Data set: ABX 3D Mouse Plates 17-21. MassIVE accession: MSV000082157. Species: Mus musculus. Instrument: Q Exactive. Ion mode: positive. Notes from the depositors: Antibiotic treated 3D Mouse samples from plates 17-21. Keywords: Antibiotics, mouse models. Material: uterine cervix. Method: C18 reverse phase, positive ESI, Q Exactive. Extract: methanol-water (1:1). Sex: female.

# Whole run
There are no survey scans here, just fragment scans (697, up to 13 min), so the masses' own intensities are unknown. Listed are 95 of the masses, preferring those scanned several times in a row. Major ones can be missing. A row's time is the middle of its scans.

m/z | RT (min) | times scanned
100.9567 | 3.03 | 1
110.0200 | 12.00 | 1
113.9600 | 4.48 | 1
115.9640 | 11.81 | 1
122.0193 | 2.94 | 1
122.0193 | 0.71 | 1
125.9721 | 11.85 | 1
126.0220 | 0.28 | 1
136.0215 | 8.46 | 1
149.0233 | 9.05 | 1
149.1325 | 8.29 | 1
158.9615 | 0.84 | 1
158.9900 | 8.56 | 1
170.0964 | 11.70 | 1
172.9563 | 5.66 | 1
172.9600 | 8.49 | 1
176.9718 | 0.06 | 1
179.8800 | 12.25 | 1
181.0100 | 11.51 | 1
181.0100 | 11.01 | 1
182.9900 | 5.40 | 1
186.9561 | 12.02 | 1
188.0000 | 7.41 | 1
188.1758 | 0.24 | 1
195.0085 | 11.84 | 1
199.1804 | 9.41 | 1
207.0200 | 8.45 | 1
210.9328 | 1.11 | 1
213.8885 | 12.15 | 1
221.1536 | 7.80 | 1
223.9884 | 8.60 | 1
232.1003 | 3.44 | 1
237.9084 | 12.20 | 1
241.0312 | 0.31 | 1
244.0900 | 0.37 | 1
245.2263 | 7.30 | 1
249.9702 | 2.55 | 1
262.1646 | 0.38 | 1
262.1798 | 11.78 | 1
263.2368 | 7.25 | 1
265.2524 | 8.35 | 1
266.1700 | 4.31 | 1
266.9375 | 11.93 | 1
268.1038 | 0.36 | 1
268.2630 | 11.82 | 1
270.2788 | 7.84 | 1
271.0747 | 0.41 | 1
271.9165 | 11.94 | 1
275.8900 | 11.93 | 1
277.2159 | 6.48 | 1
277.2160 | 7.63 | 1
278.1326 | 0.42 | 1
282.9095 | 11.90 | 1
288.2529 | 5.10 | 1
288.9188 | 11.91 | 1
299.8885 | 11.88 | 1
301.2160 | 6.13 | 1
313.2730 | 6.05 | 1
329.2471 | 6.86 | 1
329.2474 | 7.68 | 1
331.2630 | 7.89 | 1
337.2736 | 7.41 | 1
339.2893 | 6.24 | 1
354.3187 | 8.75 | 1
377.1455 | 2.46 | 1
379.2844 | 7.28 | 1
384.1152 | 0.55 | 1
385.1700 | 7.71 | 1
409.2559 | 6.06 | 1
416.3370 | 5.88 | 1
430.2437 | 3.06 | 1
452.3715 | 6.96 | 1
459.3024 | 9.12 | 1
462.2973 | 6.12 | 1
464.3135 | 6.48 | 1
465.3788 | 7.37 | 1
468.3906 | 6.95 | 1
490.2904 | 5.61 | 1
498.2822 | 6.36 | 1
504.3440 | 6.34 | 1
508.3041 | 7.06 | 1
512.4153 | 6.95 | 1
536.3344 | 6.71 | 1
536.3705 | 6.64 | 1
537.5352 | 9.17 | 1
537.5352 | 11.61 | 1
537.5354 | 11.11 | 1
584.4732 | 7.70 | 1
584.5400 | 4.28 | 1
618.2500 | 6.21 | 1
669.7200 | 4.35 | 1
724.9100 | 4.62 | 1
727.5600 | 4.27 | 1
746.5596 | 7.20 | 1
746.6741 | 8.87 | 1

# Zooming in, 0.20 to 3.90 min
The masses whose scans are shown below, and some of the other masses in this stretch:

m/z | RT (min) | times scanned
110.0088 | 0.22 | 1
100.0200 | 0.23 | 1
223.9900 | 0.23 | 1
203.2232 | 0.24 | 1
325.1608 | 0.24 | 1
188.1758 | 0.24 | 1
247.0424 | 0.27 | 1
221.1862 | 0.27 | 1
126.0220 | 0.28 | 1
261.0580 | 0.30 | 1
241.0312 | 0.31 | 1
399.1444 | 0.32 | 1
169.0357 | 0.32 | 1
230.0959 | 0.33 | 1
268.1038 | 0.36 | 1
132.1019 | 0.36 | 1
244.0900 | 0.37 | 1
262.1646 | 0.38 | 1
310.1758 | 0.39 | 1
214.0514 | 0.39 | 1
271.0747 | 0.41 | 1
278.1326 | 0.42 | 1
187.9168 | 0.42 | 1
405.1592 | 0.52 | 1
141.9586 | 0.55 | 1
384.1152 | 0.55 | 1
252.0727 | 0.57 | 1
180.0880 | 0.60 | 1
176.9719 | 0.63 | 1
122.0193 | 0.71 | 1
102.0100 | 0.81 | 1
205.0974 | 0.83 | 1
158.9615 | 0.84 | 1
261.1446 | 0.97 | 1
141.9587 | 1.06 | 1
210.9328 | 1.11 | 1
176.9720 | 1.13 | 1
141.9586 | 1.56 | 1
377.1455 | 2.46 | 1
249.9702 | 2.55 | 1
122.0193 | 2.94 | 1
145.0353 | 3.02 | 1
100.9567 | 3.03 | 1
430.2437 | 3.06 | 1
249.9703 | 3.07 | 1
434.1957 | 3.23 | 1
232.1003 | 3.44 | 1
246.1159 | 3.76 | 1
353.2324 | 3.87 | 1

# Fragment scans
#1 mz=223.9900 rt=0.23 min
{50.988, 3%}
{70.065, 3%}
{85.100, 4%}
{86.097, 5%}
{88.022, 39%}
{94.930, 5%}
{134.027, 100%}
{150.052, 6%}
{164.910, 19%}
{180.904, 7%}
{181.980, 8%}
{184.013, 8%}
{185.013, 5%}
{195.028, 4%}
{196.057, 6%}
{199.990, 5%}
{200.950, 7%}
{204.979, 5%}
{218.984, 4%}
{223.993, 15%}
Reads as inorganic or metal-containing ion. This scan alone may not settle the call.

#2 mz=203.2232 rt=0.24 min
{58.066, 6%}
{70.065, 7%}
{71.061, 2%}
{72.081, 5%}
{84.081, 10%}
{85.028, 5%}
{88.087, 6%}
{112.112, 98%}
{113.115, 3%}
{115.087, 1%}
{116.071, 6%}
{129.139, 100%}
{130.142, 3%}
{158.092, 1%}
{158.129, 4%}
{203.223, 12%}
Assigned ions: 129.139 C7H17N2+, 84.081 C5H10N+, 72.081 C4H10N+, 70.065 C4H8N+, 58.066 C3H8N+. Level 2: Spermine | C10H26N4 | [M+H]+ | N(CCCN)CCCCNCCCN

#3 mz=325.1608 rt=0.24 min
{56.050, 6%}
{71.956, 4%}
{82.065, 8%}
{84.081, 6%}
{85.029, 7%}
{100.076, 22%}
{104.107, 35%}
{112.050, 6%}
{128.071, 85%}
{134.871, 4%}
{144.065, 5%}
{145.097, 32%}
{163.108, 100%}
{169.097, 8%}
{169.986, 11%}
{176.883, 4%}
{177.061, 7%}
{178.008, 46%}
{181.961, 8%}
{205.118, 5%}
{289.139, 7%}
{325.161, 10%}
Fragment formulas: 163.108 C6H15N2O3+, 145.097 C6H13N2O2+, 128.071 C6H10NO2+, 104.107 C5H14NO+, 100.076 C5H10NO+, 82.065 C5H8N+. Ion C12H25N2O8+, likely [M+H]+ of C12H24N2O8; structure open.
Possible structures for C12H24N2O8 [M+H]+ (probability):
  5-(beta-galactosyloxy)-lysine, NCC(CCC(N)C(=O)O)OC1OC(CO)C(O)C(O)C1O 46%
  Galactosylhydroxylysine, NCCCCC(C(=O)O)N(O)C1OC(CO)C(O)C(O)C1O 13%
  NCCCCC(NOC1OC(CO)C(O)C(O)C1O)C(=O)O 4%
  NCC(O)CCC(NC1OC(CO)C(O)C(O)C1O)C(=O)O 3%
  none of these 34%

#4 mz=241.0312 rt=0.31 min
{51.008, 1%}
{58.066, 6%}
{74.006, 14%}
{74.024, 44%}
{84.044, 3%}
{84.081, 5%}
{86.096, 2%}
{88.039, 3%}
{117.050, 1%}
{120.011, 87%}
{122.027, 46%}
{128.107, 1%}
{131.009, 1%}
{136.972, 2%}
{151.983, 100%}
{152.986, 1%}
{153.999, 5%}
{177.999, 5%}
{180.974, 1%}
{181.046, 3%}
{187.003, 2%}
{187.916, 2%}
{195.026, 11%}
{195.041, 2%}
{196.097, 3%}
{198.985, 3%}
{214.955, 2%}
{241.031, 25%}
Peaks explained: 151.983 C3H6NO2S2+, 122.027 C3H8NO2S+, 120.011 C3H6NO2S+. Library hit: Cystine; C6H12N2O4S2; [M+H]+; NC(CSSCC(N)C(=O)O)C(=O)O.

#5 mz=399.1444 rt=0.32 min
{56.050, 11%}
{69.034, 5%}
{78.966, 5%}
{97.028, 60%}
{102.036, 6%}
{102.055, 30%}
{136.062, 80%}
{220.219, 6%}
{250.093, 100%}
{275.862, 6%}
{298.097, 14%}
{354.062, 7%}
Fragment formulas: 250.093 C10H12N5O3+, 136.062 C5H6N5+, 102.055 C4H8NO2+, 97.028 C5H5O2+. Putatively S-adenosyl-L-methionine (C15H22N6O5S, [M+H]+): C[S+](CCC(N)C(=O)[O-])CC1OC(n2cnc3c(N)ncnc32)C(O)C1O

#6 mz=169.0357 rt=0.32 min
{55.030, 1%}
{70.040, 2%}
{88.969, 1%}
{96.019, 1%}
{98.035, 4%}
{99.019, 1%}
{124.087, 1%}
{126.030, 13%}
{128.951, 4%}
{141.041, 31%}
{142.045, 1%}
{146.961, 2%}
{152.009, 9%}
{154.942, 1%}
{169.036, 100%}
Losses: CO (carbon monoxide) to 141.041. [M+H]+ of Uric acid (C5H4N4O3); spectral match. c12[nH]c(=O)[nH]c1[nH]c(=O)[nH]c2=O

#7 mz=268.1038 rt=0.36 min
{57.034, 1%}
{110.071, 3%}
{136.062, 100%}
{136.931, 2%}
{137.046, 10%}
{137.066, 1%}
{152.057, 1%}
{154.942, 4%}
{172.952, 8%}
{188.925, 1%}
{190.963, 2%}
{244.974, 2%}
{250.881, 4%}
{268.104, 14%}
Fragments: 137.046 C5H5N4O+, 136.062 C5H6N5+. C10H13N5O4, seen as [M+H]+; assigned to Adenosine, Nc1ncnc2c1ncn2C1OC(CO)C(O)C1O.
Possible structures for C10H13N5O4 [M+H]+ (probability):
  Adenosine, Nc1ncnc2c1ncn2C1OC(CO)C(O)C1O 90%
  none of these 10%

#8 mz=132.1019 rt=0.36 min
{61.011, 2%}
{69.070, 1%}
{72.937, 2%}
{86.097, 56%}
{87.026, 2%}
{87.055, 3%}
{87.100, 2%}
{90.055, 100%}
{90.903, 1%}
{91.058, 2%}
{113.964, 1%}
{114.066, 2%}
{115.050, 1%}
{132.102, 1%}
Fragment formulas: 90.055 C3H8NO2+, 86.097 C5H12N+. Ion C6H14NO2+, likely [M+H]+ of C6H13NO2; structure open. Likely class: Carboxylic acids and derivatives.
Possible structures for C6H13NO2 [M+H]+ (probability):
  2-(propan-2-ylamino)propanoic acid, CC(C)NC(C)C(=O)O 5%
  Leucine, CC(C)CC(N)C(=O)O 5%
  none of these 90%

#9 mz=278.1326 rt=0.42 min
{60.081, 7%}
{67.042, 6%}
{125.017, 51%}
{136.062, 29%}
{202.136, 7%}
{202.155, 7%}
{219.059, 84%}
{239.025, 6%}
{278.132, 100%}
Losses from the precursor: C3H9N to 219.059. By mass alone: 136.062 C5H6N5+, 60.081 C3H10N+. Formula: undetermined. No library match.

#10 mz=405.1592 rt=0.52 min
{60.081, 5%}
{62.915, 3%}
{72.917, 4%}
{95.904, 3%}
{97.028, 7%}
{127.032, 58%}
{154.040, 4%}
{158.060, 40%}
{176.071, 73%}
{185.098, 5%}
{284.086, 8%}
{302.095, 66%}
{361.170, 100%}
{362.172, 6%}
Losses from the precursor: CO2 to 361.170. Formula candidates: C19H25N4O4S+ 0.65. The first would be C19H24N4O4S as [M+H]+. If C19H25N4O4S+: assigned ions: 361.170 C18H25N4O2S+, 302.095 C15H16N3O2S+, 284.086 C15H14N3OS+, 176.071 C10H10NO2+, 158.060 C10H8NO+, 127.032 C5H7N2S+. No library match.

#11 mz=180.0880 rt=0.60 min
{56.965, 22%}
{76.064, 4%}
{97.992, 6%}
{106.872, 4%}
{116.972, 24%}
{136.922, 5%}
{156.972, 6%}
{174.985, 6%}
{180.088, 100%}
The ion is C7H10N5O+. This scan alone may not settle the call.

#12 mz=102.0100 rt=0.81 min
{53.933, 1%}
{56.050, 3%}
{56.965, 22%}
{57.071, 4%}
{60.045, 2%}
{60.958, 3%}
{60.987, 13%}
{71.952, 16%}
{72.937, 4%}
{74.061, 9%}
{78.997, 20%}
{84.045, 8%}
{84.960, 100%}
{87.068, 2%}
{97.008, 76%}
Reads as calcium adduct ion (CaCH6N2O+).

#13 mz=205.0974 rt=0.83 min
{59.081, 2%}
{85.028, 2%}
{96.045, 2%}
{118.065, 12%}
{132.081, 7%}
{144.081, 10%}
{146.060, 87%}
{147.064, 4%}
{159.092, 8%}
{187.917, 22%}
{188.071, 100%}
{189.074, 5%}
Neutral losses: H3N (ammonia) to 188.071. Level 2: Tryptophan | C11H12N2O2 | [M+H]+ | NC(Cc1c[nH]c2ccccc12)C(=O)O The isomer O=C(O)CNCc1c[nH]c2ccccc12 fits about as well.

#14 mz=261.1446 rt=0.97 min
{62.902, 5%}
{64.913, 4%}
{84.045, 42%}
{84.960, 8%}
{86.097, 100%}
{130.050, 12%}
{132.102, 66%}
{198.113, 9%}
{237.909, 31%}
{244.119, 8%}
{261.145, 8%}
Assigned ions: 132.102 C6H14NO2+, 130.050 C5H8NO3+, 86.097 C5H12N+, 84.045 C4H6NO+. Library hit: gamma-Glutamylleucine; C11H20N2O5; [M+H]+; CC(C)CC(N=C(O)CCC(N)C(=O)O)C(=O)O. Regioisomers cannot be ruled out by MS2.

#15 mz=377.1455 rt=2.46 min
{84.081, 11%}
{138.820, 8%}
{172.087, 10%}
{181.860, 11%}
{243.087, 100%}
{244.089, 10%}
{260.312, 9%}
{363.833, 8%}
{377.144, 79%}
Peaks explained: 243.087 C12H11N4O2+, 172.087 C10H10N3+, 84.081 C5H10N+. Likely Riboflavin, Cc1cc2nc3c(=O)[nH]c(=O)nc-3n(CC(O)C(O)C(O)CO)c2cc1C (C17H20N4O6, [M+H]+).
Possible structures for C17H20N4O6 [M+H]+ (probability):
  Riboflavin, Cc1cc2nc3c(=O)[nH]c(=O)nc-3n(CC(O)C(O)C(O)CO)c2cc1C 85%
  none of these 15%

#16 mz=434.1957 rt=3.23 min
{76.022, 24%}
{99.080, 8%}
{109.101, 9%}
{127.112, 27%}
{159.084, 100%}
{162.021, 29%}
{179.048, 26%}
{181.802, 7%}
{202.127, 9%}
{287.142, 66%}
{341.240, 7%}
Ion C18H32N3O7S+, likely [M+H]+ of C18H31N3O7S; structure open. Likely class: Carboxylic acids and derivatives.
Possible structures for C18H31N3O7S [M+H]+ (probability):
  CCCCCC(=O)CCSCC(NC(=O)CCC(N)C(=O)O)C(=O)NCC(=O)O (in silico) 21%
  none of these 79%

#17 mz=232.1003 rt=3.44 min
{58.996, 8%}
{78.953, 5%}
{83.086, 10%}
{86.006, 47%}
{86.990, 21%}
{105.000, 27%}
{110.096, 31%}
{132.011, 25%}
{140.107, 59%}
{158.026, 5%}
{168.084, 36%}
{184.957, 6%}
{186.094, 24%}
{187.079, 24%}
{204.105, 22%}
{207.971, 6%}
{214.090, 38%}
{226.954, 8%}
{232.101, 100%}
Assigned product ions: 140.107 C8H14NO+, 86.006 C3H4NS+. Best ion formula, uncertain: C10H18NO3S+.
Possible structures for C10H17NO3S [M+H]+ (probability):
  CCCCCC(=O)C1NC(C(=O)O)CS1 (in silico) 17%
  none of these 83%

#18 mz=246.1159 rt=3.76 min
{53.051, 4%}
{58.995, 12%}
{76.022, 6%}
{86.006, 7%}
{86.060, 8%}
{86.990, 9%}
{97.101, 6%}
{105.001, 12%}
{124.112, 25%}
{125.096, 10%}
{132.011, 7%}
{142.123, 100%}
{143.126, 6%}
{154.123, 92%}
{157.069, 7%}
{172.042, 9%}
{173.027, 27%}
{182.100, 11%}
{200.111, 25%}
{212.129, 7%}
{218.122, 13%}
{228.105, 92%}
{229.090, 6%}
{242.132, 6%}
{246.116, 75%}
Fragment formulas: 228.105 C11H18NO2S+, 142.123 C8H16NO+. The ion is C11H20NO3S+.

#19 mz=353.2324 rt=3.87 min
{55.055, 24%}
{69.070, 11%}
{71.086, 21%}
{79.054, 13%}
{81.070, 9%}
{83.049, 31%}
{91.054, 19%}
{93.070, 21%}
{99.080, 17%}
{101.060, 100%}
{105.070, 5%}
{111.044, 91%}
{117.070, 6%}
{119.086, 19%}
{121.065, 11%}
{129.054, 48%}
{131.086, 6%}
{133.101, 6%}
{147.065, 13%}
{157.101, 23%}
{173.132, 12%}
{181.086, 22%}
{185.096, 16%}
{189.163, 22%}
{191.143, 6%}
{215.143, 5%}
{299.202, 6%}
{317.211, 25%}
The ion is C20H33O5+.

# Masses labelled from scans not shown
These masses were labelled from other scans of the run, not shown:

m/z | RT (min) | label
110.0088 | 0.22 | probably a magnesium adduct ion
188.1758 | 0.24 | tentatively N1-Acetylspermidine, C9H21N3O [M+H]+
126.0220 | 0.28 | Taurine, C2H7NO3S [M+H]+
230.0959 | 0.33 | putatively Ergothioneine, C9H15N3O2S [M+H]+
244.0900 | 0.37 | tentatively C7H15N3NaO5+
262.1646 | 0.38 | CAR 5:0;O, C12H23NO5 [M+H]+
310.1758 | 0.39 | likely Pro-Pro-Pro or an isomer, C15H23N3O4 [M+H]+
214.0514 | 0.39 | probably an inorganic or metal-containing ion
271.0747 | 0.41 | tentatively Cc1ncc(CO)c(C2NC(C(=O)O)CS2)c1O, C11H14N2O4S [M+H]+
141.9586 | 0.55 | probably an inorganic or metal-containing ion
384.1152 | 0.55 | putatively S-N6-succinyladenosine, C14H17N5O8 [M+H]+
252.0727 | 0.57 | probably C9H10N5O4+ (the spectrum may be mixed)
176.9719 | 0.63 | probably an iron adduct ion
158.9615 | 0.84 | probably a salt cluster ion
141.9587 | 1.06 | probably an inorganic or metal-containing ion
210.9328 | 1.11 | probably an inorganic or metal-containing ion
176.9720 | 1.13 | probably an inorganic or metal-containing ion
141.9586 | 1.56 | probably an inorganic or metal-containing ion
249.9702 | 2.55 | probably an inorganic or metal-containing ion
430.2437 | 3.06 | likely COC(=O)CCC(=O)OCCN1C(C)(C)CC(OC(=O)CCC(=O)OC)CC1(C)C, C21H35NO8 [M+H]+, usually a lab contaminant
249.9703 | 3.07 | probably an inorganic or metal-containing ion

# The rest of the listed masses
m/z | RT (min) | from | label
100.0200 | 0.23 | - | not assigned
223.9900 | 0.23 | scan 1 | probably an inorganic or metal-containing ion
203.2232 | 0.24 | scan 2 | putatively Spermine, C10H26N4 [M+H]+
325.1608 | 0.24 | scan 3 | probably C12H24N2O8 [M+H]+
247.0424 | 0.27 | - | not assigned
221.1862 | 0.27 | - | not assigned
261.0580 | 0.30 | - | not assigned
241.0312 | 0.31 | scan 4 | putatively Cystine, C6H12N2O4S2 [M+H]+
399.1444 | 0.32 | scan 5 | putatively S-adenosyl-L-methionine, C15H22N6O5S [M+H]+
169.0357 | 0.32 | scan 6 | putatively Uric acid, C5H4N4O3 [M+H]+
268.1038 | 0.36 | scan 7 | Adenosine, C10H13N5O4 [M+H]+
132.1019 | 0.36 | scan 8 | probably C6H13NO2 [M+H]+
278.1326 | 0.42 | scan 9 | not assigned
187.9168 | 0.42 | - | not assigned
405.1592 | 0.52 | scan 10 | not assigned
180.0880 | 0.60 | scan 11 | probably C7H10N5O+
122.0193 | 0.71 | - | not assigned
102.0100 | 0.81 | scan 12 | probably a calcium adduct ion
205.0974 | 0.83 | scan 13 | putatively Tryptophan or an isomer, C11H12N2O2 [M+H]+
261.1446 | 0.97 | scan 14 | putatively gamma-Glutamylleucine or an isomer, C11H20N2O5 [M+H]+
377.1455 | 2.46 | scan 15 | likely Riboflavin, C17H20N4O6 [M+H]+
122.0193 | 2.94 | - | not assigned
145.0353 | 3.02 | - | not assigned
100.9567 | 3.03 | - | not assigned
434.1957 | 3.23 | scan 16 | probably C18H31N3O7S [M+H]+
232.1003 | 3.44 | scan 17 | tentatively C10H18NO3S+
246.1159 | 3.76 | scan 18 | C11H20NO3S+
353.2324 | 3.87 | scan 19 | C20H33O5+